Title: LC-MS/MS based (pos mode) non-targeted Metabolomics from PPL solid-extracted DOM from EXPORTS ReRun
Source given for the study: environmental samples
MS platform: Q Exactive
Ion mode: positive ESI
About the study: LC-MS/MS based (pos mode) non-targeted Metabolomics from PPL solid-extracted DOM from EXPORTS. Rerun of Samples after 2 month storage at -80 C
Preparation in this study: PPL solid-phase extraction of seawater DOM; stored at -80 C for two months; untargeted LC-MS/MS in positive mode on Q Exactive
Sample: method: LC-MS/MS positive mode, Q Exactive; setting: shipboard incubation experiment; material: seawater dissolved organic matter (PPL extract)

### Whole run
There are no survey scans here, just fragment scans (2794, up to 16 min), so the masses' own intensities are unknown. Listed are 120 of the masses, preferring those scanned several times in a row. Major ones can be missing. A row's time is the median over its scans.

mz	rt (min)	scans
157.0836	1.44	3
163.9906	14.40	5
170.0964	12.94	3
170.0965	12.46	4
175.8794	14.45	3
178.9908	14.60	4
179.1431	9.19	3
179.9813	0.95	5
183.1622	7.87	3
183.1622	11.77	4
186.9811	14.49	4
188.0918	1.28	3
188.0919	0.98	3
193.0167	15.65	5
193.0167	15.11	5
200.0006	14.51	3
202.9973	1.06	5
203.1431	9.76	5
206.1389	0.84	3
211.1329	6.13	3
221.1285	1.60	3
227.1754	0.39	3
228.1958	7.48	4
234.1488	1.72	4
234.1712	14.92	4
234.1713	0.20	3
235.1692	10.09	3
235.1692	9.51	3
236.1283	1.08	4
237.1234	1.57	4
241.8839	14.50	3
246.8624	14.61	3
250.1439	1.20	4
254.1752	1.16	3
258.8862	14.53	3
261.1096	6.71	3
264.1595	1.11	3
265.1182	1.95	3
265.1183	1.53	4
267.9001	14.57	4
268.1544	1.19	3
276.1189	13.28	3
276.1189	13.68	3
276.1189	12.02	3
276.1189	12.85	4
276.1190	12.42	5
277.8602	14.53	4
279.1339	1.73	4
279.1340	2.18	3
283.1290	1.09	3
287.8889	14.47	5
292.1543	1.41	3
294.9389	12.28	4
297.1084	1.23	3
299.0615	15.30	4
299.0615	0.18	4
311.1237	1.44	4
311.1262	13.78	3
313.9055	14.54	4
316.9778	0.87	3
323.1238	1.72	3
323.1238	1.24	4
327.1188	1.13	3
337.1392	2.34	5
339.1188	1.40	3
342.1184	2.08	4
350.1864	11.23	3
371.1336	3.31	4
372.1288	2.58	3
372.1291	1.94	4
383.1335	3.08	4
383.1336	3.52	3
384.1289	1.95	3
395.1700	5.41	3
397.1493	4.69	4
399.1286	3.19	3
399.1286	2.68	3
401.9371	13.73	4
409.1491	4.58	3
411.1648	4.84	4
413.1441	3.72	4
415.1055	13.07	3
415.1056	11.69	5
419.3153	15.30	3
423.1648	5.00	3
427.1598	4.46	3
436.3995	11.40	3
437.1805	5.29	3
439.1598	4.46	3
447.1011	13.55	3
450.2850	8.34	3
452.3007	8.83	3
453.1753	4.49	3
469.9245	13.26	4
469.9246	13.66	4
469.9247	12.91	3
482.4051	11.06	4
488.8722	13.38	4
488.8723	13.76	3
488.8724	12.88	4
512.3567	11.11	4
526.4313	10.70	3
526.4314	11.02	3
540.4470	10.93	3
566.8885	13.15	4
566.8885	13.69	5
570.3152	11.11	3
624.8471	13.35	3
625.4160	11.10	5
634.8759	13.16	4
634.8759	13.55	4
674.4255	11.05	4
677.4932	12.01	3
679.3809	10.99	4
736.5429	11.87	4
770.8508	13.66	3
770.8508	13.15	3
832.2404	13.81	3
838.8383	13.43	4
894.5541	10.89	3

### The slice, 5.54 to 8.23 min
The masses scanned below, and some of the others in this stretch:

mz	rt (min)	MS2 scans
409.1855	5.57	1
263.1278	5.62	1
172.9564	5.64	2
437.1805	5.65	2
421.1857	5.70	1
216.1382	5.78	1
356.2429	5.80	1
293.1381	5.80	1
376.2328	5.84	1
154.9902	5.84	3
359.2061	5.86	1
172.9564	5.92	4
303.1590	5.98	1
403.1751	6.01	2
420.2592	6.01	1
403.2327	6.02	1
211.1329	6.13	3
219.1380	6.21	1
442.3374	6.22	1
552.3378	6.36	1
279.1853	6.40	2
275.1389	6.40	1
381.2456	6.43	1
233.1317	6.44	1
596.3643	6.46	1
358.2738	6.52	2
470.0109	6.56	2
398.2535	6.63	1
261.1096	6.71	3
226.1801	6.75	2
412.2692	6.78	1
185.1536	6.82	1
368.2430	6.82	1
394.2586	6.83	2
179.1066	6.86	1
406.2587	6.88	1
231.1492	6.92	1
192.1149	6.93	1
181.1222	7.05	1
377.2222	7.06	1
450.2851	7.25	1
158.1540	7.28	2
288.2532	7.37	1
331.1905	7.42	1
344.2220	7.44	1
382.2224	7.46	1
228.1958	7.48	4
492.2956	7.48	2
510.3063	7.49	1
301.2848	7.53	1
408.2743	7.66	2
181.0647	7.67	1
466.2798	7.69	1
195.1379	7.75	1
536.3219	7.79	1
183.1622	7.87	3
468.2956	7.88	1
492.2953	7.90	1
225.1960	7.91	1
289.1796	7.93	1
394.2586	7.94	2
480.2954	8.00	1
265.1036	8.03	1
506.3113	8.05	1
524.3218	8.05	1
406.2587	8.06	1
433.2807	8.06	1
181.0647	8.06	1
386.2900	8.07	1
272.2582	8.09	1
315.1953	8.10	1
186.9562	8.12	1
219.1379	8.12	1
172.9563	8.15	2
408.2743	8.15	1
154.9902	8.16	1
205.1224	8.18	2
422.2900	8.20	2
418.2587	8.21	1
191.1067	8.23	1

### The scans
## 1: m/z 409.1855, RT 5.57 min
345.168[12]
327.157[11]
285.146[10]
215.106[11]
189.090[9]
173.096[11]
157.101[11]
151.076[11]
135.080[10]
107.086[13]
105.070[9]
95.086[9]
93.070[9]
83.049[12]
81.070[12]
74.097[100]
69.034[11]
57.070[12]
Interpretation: Peaks explained: 107.086 C8H11+, 83.049 C5H7O+, 81.070 C6H9+, 57.070 C4H9+. Likely formula C21H28O8 ([M+H]+, ion C21H29O8+).

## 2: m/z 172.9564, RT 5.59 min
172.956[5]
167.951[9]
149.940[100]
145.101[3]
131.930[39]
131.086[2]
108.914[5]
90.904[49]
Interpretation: Reads as inorganic or metal-containing ion. Confidence 0.80.

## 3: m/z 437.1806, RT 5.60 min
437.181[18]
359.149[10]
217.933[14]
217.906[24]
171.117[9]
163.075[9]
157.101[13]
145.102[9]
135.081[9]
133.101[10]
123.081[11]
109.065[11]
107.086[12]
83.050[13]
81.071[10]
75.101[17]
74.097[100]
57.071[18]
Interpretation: The ion is C22H29O9+. A better scan would help confirm this. Some main peaks are unassigned, so the spectrum may be mixed.

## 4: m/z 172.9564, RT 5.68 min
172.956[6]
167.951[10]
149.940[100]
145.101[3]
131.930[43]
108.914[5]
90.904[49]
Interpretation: Reads as inorganic or metal-containing ion. Confidence 0.80.

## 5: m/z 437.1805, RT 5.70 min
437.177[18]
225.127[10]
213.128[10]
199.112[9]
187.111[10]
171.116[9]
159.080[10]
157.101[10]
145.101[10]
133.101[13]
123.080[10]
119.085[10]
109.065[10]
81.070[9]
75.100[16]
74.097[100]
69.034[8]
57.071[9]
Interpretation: Tentative composition C22H29O9+. Some main peaks are unassigned, so the spectrum may be mixed.

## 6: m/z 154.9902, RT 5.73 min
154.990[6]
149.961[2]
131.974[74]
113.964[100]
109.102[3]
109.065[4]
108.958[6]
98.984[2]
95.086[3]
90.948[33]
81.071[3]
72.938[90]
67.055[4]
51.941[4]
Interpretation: Reads as inorganic or metal-containing ion. Confidence 0.80.

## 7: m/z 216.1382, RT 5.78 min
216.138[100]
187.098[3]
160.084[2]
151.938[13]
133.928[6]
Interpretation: Tentative composition C14H18NO+. Another ion of the same compound would help confirm this.

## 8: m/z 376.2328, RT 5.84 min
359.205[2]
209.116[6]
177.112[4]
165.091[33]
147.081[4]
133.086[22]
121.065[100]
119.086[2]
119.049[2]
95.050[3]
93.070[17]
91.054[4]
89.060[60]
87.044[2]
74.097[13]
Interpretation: Fragments: 165.091 C10H13O2+, 133.086 C6H13O3+, 121.065 C8H9O+, 89.060 C4H9O2+. [M+NH4]+ of C18H30O7, probably OCCOCCOCCOCCOCCOCCOc1ccccc1. Confidence 0.77. Class: Phenol ethers.
Chance of each structure for C18H30O7 [M+NH4]+: OCCOCCOCCOCCOCCOCCOc1ccccc1 (0.77); none of these (0.23)

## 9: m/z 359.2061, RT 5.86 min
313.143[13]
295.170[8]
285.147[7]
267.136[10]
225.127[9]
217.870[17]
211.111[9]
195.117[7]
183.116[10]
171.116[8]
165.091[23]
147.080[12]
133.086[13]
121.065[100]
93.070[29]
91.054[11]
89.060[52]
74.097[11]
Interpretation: Appears at about the same time as scan 8, and together they fit one molecule, C18H30O7, as [M+NH4]+ there and [M+H]+ here. So this ion is probably C18H31O7+.
Chance of each structure for C18H30O7 [M+H]+: OCCOCCOCCOCCOCCOCCOc1ccccc1 (0.44); none of these (0.56)

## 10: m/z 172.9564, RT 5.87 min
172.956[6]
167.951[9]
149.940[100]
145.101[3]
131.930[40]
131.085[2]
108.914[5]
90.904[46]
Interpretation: Reads as inorganic or metal-containing ion. Confidence 0.80.

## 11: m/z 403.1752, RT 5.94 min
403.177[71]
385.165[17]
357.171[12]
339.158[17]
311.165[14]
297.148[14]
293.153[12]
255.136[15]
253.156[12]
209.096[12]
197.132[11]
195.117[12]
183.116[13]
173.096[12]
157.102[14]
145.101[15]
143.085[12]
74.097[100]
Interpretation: Peaks explained: 385.165 C22H25O6+, 311.165 C20H23O3+, 183.116 C14H15+, 173.096 C12H13O+, 157.102 C12H13+, 145.101 C11H13+. The ion is C22H27O7+. Confidence 0.96.

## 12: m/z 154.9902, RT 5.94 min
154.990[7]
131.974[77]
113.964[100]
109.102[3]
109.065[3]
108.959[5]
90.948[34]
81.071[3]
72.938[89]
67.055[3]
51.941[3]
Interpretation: Reads as inorganic or metal-containing ion. Confidence 0.80.

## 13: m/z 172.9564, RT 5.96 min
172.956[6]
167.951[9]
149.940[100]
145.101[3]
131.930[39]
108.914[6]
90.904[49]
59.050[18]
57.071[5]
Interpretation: Reads as inorganic or metal-containing ion. Confidence 0.80.

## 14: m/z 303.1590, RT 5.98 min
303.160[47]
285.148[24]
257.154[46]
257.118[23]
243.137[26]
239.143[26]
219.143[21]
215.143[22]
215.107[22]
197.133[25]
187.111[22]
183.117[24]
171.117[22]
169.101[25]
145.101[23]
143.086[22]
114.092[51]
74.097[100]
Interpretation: The ion is C18H23O4+. Confidence 1.00.

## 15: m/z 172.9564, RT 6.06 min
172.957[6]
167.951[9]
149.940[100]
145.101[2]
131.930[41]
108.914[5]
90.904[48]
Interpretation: Reads as inorganic or metal-containing ion. Confidence 0.80.

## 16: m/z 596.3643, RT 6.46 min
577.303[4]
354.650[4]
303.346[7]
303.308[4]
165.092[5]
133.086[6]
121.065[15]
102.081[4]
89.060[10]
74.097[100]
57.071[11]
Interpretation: Fragment formulas: 121.065 C8H9O+, 57.071 C4H9+. The ion is C28H54NO12+. Confidence 0.95.

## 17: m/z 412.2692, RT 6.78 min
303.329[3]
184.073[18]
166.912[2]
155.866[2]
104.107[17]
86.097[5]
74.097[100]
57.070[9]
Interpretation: The ion is C22H38NO6+. Another ion of the same compound would help confirm this. Confidence 0.94.

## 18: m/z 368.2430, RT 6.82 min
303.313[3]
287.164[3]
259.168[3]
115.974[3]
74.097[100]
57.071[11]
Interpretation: Fragment formulas: 74.097 C4H12N+, 57.071 C4H9+. The ion is C20H34NO5+. Confidence 0.98.

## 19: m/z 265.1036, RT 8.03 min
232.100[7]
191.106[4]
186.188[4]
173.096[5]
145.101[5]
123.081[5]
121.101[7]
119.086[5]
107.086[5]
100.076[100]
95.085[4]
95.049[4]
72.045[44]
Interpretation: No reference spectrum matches. Candidate ion formulas, none certain: C9H17N2O7+, score 0.19; C10H21N2O2S2+, score 0.11. By mass alone: 123.081 C8H11O+, 121.101 C9H13+, 119.086 C9H11+, 100.076 C5H10NO+, 72.045 C3H6NO+.

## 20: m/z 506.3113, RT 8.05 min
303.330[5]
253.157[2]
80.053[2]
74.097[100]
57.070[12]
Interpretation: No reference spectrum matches. Candidate ion formulas, none certain: C28H44NO7+, score 0.64. If C28H44NO7+: assigned product ions: 74.097 C4H12N+, 57.070 C4H9+.

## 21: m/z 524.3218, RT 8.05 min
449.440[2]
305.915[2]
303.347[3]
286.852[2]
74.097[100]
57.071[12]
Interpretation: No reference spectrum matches. Candidate ion formulas, none certain: C28H46NO8+, score 0.33. By mass alone: 74.097 C4H12N+.

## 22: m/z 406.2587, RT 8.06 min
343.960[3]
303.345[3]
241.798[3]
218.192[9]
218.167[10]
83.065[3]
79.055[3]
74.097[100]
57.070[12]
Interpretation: Tentative composition C23H36NO5+. A better scan would help confirm this. Confidence 0.84.

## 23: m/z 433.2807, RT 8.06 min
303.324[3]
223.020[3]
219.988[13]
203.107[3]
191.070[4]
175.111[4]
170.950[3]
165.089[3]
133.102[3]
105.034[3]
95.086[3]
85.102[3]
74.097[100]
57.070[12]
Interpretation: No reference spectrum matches. Candidate ion formulas, none certain: C23H37N4O4+, score 0.61. Top candidate: [M+H]+ of C23H36N4O4. If C23H37N4O4+: fragment formulas: 191.070 C11H11O3+, 74.097 C4H12N+, 57.070 C4H9+.

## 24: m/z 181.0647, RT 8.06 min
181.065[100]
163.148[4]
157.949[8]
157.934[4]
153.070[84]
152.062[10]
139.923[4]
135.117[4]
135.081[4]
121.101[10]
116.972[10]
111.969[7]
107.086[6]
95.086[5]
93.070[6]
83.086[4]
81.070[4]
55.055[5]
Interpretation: The ion is C13H9O+. A better scan would help confirm this. Confidence 0.94.
Chance of each structure: Fluorenone, O=C1c2ccccc2-c2ccccc21 as [M+H]+ (0.22); 2-phenylbenzoic acid, O=C(O)c1ccccc1-c1ccccc1 as [M+H-H2O]+ (0.03); none of these (0.75)

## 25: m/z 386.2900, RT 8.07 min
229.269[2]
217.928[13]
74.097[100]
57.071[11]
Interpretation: Assigned product ions: 74.097 C4H12N+, 57.071 C4H9+. Tentative composition C21H40NO5+. Confidence 0.74.

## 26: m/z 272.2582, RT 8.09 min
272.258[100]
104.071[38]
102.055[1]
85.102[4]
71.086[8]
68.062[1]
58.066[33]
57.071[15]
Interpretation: Assigned product ions: 104.071 C4H10NO2+, 58.066 C3H8N+. [M+H]+ of C16H33NO2; probably 2-(Dodecyldimethylammonio)acetate, CCCCCCCCCCCC[N+](C)(C)CC(=O)[O-] or a near isomer. Confidence 0.82.

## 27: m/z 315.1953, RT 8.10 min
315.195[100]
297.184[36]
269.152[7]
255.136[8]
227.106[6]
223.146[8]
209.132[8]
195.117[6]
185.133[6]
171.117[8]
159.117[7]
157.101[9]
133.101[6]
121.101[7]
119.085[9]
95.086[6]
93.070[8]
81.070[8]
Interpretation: Assigned product ions: 157.101 C12H13+, 119.085 C9H11+. The ion is C20H27O3+. Confidence 1.00.

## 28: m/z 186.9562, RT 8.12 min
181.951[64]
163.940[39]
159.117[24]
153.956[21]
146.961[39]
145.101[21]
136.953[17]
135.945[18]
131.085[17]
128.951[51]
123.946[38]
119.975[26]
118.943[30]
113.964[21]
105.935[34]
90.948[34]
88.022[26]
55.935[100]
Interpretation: Reads as inorganic or metal-containing ion. Confidence 0.80.

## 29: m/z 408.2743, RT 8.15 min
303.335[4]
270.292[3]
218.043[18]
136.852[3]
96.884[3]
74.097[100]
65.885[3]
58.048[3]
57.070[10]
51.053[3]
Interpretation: Tentative composition C23H38NO5+. A better scan would help confirm this. Confidence 0.77.

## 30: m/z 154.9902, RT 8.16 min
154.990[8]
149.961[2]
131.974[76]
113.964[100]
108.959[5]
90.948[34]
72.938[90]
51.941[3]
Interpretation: Reads as inorganic or metal-containing ion. Confidence 0.80.

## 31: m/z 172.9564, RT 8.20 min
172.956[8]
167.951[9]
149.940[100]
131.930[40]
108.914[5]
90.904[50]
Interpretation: Reads as inorganic or metal-containing ion. Confidence 0.80.

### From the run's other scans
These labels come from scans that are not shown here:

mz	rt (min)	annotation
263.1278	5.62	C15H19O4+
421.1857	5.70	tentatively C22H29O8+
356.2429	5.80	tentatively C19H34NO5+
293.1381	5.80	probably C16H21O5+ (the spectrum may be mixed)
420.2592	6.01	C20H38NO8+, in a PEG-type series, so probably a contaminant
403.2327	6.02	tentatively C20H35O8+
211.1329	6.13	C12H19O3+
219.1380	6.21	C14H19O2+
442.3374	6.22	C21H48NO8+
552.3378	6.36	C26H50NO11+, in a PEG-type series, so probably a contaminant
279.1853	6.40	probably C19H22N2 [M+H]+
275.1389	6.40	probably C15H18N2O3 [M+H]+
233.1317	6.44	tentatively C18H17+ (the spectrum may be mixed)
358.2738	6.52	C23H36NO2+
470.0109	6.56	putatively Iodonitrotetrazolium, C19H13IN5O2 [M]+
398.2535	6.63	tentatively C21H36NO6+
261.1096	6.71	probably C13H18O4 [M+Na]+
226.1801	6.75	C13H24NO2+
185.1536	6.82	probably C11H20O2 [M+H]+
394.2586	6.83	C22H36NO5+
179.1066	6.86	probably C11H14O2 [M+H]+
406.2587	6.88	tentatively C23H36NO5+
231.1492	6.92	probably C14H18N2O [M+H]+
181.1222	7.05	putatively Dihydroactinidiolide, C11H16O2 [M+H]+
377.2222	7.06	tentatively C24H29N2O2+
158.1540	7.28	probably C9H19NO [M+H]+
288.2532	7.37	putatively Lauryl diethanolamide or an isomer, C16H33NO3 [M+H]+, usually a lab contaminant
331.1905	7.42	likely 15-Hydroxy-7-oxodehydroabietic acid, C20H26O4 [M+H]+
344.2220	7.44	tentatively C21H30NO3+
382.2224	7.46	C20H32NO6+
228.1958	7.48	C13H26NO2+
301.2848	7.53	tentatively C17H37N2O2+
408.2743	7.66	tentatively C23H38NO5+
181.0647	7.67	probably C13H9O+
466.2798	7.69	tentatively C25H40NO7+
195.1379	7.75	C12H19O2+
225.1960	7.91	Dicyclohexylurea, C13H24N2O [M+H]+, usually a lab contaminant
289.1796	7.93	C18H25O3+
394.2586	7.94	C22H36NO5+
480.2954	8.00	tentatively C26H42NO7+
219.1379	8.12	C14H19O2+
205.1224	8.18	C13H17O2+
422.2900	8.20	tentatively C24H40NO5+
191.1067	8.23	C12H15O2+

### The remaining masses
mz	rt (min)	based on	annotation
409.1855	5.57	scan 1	probably C21H28O8 [M+H]+
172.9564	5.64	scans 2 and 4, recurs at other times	probably an inorganic or metal-containing ion (perhaps background, or a peak's tail)
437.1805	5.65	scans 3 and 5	probably C22H29O9+ (the spectrum may be mixed)
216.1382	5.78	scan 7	tentatively C14H18NO+
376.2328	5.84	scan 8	likely OCCOCCOCCOCCOCCOCCOc1ccccc1, C18H30O7 [M+NH4]+, usually a lab contaminant
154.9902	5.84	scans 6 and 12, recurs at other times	probably an inorganic or metal-containing ion (perhaps background, or a peak's tail)
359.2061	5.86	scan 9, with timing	probably [M+H]+ of the molecule that gives 376.2328 (likely OCCOCCOCCOCCOCCOCCOc1ccccc1), usually a lab contaminant
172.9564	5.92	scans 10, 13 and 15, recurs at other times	probably an inorganic or metal-containing ion (perhaps background, or a peak's tail)
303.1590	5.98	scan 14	C18H23O4+
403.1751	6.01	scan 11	C22H27O7+
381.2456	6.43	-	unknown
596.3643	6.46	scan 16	C28H54NO12+, in a PEG-type series, so probably a contaminant
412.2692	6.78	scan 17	probably C22H38NO6+
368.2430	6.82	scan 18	C20H34NO5+
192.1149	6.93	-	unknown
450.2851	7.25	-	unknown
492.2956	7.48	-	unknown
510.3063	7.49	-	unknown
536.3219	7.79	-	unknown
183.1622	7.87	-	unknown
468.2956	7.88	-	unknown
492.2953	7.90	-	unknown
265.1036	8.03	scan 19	unknown
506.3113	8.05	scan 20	unknown
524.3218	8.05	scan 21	unknown
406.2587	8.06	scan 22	tentatively C23H36NO5+
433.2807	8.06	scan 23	unknown
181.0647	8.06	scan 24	probably C13H9O+
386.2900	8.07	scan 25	tentatively C21H40NO5+
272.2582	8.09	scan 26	likely 2-(Dodecyldimethylammonio)acetate or an isomer, C16H33NO2 [M+H]+, usually a lab contaminant
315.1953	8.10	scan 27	C20H27O3+
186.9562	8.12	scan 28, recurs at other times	probably an inorganic or metal-containing ion (perhaps background, or a peak's tail)
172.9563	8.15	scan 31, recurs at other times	probably an inorganic or metal-containing ion (perhaps background, or a peak's tail)
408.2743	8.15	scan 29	tentatively C23H38NO5+
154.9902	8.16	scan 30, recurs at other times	probably an inorganic or metal-containing ion (perhaps background, or a peak's tail)
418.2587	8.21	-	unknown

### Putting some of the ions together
- At 5.84 min, 2 masses probably come from one molecule, likely OCCOCCOCCOCCOCCOCCOc1ccccc1 (C18H30O7), usually a lab contaminant: 376.2328 [M+NH4]+ and 359.2061 [M+H]+.